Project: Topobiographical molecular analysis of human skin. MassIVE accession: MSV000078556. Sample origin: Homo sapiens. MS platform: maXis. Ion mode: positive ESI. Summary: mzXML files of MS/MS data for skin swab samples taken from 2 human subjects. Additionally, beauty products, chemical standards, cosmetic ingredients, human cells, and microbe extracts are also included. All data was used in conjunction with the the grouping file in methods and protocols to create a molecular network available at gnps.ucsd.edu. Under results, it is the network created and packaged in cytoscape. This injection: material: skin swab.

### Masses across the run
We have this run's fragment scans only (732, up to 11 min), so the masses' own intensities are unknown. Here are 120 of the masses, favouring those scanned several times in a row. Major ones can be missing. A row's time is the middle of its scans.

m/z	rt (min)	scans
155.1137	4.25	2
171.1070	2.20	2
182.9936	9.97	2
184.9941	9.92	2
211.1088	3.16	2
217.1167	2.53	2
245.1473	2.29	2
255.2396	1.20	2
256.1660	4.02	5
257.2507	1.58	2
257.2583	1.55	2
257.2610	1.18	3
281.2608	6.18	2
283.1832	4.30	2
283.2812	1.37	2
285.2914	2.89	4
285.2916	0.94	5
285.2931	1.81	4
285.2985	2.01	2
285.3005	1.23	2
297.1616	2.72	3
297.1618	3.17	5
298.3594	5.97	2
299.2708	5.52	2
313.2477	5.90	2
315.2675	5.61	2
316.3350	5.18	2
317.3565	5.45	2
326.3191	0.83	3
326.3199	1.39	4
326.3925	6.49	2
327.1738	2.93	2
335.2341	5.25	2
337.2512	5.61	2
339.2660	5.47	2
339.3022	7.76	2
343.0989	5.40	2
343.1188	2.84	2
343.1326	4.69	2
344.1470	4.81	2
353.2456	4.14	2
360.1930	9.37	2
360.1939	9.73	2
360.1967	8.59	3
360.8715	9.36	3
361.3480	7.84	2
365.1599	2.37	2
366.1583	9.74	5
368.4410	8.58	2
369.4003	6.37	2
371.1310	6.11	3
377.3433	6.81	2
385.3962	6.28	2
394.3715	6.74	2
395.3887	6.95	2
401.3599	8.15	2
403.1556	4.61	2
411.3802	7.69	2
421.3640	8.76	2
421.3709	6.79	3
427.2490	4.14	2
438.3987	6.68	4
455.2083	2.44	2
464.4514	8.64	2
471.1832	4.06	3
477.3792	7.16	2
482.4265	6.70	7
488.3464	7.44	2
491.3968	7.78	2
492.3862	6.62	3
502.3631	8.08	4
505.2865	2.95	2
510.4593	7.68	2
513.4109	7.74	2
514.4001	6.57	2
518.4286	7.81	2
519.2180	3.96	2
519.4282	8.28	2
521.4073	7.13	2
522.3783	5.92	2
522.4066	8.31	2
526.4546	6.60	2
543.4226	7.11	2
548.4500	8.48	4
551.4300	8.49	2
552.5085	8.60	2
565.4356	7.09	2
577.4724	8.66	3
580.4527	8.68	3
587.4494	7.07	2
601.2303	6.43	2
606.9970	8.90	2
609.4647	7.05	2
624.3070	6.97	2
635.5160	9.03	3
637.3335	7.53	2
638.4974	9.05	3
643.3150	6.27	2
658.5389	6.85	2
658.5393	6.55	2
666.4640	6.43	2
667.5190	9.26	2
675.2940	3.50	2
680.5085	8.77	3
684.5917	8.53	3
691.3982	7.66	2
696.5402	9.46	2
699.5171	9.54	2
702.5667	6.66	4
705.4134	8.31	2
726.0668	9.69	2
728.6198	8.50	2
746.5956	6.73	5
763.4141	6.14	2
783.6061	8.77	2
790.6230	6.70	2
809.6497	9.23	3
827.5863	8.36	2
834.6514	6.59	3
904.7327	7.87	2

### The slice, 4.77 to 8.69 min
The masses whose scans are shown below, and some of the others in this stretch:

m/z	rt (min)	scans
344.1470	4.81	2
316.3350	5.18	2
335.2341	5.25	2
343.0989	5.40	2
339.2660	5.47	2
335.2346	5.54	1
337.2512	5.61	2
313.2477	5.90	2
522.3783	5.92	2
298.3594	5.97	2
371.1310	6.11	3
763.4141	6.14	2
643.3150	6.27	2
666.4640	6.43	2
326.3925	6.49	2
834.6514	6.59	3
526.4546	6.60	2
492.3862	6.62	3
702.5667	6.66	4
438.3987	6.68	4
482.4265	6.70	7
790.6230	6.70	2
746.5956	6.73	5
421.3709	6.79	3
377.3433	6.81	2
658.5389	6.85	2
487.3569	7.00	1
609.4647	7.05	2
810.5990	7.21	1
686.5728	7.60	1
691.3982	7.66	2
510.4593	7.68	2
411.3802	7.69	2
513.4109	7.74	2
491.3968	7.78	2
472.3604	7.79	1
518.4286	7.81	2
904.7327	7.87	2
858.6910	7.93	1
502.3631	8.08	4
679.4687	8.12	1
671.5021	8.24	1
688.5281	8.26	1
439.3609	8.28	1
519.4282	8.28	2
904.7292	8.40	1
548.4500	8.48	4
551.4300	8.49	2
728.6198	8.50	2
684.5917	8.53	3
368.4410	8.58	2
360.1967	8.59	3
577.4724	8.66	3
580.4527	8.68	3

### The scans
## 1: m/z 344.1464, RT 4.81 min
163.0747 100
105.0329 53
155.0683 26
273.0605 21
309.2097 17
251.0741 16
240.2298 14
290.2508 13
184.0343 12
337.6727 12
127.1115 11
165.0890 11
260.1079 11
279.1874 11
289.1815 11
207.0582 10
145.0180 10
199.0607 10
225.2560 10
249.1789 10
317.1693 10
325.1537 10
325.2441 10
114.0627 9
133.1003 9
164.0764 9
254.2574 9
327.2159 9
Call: Composition C19H22NO5+; not identified further. A better scan would help confirm this. Estimated probability 0.91.
Assigned peaks: m/z 260.1079 C18H14NO+; m/z 199.0607 C9H11O5+; m/z 165.0890 C10H13O2+; m/z 163.0747 C10H11O2+; m/z 155.0683 C8H11O3+; m/z 133.1003 C10H13+; m/z 127.1115 C8H15O+; m/z 105.0329 C7H5O+

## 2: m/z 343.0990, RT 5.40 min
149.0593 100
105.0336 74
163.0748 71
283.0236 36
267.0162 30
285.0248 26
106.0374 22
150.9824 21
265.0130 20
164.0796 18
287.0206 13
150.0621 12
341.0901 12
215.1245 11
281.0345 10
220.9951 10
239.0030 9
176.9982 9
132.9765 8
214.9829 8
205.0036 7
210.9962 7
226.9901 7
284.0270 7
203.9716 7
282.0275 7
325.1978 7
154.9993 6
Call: Likely calcium adduct ion: CaC16H19N2O4+. Estimated probability 0.53.

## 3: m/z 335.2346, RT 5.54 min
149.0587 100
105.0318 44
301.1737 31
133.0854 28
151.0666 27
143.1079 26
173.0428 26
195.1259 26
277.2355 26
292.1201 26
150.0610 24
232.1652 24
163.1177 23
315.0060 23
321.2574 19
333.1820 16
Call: Best ion formula, uncertain: C19H36KO2+. This ion alone may not settle the call.

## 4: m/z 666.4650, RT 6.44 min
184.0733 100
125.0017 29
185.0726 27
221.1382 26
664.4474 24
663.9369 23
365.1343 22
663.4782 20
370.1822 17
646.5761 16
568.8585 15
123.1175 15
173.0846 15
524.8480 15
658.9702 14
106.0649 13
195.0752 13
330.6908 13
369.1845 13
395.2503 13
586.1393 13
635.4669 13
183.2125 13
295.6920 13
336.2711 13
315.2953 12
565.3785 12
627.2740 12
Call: Best ion formula, uncertain: C34H69NO9P+. A better scan would help confirm this. Estimated probability 0.72.
Assigned peaks: m/z 565.3785 C29H58O8P+; m/z 395.2503 C19H40O6P+; m/z 336.2711 C17H38NO5+; m/z 195.0752 C7H16O4P+; m/z 123.1175 C9H15+; m/z 106.0649 C7H8N+

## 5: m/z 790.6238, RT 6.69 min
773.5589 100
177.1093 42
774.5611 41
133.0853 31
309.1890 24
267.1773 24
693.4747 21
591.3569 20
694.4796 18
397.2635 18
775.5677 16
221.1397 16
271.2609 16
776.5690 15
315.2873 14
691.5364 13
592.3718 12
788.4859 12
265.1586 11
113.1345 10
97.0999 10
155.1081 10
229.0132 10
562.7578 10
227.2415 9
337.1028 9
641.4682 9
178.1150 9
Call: Best ion formula, uncertain: C44H89NO8P+. A better scan would help confirm this.

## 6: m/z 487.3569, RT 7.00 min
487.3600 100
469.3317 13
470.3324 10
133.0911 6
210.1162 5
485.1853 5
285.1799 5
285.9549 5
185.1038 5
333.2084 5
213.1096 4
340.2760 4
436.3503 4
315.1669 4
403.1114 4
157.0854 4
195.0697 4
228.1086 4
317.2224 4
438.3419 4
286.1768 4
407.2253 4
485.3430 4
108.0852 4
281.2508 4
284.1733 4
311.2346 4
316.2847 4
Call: Best ion formula, uncertain: C25H52NaO7+. This ion alone may not settle the call.

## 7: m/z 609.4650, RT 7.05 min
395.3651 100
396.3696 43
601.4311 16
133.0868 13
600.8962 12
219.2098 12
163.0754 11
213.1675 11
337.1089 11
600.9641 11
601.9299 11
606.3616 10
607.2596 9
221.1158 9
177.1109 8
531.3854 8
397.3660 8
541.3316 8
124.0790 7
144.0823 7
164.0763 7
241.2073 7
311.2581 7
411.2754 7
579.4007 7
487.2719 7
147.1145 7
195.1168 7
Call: Best ion formula, uncertain: C34H66NaO7+. This ion alone may not settle the call.

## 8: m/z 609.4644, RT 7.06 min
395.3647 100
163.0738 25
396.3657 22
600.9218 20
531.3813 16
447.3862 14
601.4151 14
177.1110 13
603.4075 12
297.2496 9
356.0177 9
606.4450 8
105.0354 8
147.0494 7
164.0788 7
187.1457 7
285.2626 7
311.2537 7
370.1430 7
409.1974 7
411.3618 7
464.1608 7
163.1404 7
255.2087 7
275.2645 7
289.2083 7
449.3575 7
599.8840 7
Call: Best ion formula, uncertain: C34H66NaO7+. This ion alone may not settle the call.

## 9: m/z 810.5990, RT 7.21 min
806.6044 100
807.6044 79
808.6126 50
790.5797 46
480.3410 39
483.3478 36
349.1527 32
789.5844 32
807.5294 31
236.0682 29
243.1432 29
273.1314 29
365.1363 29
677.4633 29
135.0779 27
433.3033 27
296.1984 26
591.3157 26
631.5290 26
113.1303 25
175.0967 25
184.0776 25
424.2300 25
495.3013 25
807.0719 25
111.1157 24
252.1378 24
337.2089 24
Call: Best ion formula, uncertain: C46H85NO8P+.

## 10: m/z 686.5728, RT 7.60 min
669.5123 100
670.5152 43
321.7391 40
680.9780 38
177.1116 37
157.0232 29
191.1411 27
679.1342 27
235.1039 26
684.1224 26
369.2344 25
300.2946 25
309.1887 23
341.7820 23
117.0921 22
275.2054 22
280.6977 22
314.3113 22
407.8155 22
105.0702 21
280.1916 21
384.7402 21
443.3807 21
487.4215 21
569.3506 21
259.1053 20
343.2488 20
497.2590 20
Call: Best ion formula, uncertain: C43H76NO5+.

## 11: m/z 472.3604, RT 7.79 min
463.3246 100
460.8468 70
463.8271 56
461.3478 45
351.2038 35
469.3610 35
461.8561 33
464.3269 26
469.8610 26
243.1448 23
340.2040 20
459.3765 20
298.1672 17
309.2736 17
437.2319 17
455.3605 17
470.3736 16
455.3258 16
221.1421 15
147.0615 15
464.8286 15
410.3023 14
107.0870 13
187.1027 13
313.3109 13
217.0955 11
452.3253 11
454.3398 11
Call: Best ion formula, uncertain: C24H51NNaO6+. This ion alone may not settle the call. Some main peaks are unassigned, so the spectrum may be mixed.

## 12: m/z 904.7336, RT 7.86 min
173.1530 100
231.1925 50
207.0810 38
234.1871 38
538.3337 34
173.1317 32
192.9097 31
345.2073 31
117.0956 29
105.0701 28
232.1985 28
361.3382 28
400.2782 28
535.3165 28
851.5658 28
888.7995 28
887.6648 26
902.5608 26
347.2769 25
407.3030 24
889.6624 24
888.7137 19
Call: Best ion formula, uncertain: C58H98NO6+. Estimated probability 0.77.
Assigned peaks: m/z 347.2769 C19H39O5+; m/z 231.1925 C13H27O3+; m/z 207.0810 C15H11O+; m/z 173.1530 C10H21O2+; m/z 173.1317 C13H17+; m/z 105.0701 C8H9+

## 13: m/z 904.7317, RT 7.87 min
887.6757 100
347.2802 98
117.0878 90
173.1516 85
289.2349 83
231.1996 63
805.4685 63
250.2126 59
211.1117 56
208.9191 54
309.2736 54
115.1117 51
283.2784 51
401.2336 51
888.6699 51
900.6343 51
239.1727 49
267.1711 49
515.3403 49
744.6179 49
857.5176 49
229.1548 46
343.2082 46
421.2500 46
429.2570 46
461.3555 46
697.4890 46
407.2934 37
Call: Best ion formula, uncertain: C58H98NO6+. A better scan would help confirm this. Estimated probability 0.75.
Assigned peaks: m/z 461.3555 C29H49O4+; m/z 421.2500 C31H33O+; m/z 407.2934 C28H39O2+; m/z 343.2082 C18H31O6+; m/z 309.2736 C20H37O2+; m/z 289.2349 C16H33O4+; m/z 267.1711 C19H23O+; m/z 250.2126 C16H28NO+; m/z 229.1548 C16H21O+; m/z 211.1117 C15H15O+; m/z 173.1516 C10H21O2+; m/z 115.1117 C7H15O+

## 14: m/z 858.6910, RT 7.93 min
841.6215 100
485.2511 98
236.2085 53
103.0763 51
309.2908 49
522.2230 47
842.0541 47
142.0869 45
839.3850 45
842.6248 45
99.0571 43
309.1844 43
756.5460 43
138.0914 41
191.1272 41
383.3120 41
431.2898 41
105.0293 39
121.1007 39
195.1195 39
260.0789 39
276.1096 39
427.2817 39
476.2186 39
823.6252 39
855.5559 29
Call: Best ion formula, uncertain: C56H92NO5+. This ion alone may not settle the call.

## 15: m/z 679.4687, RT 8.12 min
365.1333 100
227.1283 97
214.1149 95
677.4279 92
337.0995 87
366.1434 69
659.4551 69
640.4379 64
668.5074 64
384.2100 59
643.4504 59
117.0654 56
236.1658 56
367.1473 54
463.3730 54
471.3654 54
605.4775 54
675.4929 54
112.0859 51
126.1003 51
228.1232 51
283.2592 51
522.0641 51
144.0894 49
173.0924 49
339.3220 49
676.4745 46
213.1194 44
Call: Best ion formula, uncertain: C37H68NaO9+. This ion alone may not settle the call.

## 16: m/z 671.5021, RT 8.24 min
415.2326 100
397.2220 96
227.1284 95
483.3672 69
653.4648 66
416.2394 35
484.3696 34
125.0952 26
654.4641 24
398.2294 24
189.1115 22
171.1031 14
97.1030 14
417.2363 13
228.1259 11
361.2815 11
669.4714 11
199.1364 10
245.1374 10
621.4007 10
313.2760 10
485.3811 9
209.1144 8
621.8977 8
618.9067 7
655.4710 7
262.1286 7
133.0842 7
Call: Best ion formula, uncertain: C38H71O9+. Estimated probability 0.54.
Assigned peaks: m/z 485.3811 C28H53O6+; m/z 483.3672 C28H51O6+; m/z 415.2326 C21H35O8+; m/z 245.1374 C12H21O5+; m/z 227.1284 C12H19O4+; m/z 209.1144 C12H17O3+; m/z 189.1115 C9H17O4+; m/z 125.0952 C8H13O+

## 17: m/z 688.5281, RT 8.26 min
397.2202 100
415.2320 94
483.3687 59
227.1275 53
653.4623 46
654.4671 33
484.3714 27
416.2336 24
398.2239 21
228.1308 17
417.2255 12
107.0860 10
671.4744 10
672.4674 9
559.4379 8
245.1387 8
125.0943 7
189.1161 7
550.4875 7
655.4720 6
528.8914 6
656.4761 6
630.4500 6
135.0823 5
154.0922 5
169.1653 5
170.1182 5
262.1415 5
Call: Best ion formula, uncertain: C38H74NO9+. Some main peaks are unassigned, so the spectrum may be mixed.

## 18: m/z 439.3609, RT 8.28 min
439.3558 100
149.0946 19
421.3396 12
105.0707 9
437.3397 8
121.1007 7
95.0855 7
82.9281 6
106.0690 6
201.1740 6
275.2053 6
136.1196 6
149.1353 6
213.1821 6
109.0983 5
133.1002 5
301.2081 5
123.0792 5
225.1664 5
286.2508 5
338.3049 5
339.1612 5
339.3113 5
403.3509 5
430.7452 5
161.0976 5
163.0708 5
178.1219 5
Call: Best ion formula, uncertain: C30H47O2+. A better scan would help confirm this.

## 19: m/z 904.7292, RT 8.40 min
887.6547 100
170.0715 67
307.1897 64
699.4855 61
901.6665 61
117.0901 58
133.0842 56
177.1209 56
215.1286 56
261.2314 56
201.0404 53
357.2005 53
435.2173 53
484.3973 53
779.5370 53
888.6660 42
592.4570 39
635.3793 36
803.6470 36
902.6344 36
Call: Best ion formula, uncertain: C58H98NO6+. A better scan would help confirm this. Estimated probability 0.72.
Assigned peaks: m/z 803.6470 C53H87O5+; m/z 592.4570 C35H62NO6+; m/z 484.3973 C28H54NO5+; m/z 357.2005 C22H29O4+; m/z 307.1897 C18H27O4+; m/z 215.1286 C11H19O4+; m/z 117.0901 C6H13O2+

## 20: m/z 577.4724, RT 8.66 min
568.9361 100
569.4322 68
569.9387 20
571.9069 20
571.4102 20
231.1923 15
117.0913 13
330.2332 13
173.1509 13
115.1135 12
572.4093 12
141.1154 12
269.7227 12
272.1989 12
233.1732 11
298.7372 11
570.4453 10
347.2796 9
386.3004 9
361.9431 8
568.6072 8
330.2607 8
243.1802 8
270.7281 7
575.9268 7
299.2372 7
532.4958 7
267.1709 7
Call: Best ion formula, uncertain: C32H65O8+.

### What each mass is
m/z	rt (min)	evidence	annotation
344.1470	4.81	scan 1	probably C19H22NO5+
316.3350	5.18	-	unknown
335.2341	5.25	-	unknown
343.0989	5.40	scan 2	probably a calcium adduct ion
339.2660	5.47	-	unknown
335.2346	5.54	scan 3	tentatively C19H36KO2+
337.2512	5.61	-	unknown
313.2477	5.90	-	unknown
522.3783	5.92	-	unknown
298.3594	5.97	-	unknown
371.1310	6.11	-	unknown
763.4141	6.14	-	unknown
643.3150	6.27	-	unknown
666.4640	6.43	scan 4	tentatively C34H69NO9P+
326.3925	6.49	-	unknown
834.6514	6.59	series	likely a PEG-type polymer or detergent, in a series 44.026 Da apart in neutral mass
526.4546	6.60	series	likely a PEG-type polymer or detergent, in a series 44.026 Da apart in neutral mass
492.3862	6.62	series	likely a PEG-type polymer or detergent, in a series 44.026 Da apart in neutral mass
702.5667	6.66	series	likely a PEG-type polymer or detergent, in a series 44.026 Da apart in neutral mass
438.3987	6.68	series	likely a PEG-type polymer or detergent, in a series 44.026 Da apart in neutral mass
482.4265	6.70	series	likely a PEG-type polymer or detergent, in a series 44.026 Da apart in neutral mass
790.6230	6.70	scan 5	tentatively C44H89NO8P+, in a PEG-type series, so probably a contaminant
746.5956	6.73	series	likely a PEG-type polymer or detergent, in a series 44.026 Da apart in neutral mass
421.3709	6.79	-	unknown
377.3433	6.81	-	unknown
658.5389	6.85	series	likely a PEG-type polymer or detergent, in a series 44.026 Da apart in neutral mass
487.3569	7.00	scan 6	tentatively C25H52NaO7+
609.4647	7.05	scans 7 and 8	tentatively C34H66NaO7+, in a PEG-type series, so probably a contaminant
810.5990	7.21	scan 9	tentatively C46H85NO8P+
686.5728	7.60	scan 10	tentatively C43H76NO5+
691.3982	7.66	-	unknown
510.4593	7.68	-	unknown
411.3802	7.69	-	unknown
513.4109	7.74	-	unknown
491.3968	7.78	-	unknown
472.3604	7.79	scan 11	tentatively C24H51NNaO6+ (the spectrum may be mixed)
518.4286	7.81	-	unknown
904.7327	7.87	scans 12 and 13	tentatively C58H98NO6+
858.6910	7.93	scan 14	tentatively C56H92NO5+
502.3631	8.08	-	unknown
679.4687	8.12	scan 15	tentatively C37H68NaO9+
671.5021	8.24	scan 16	tentatively C38H71O9+
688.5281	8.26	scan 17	tentatively C38H74NO9+ (the spectrum may be mixed)
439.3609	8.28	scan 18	tentatively C30H47O2+
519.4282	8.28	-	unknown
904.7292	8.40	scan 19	tentatively C58H98NO6+
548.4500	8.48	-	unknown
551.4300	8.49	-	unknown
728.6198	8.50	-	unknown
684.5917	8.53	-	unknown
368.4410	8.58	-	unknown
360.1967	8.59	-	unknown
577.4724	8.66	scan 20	tentatively C32H65O8+
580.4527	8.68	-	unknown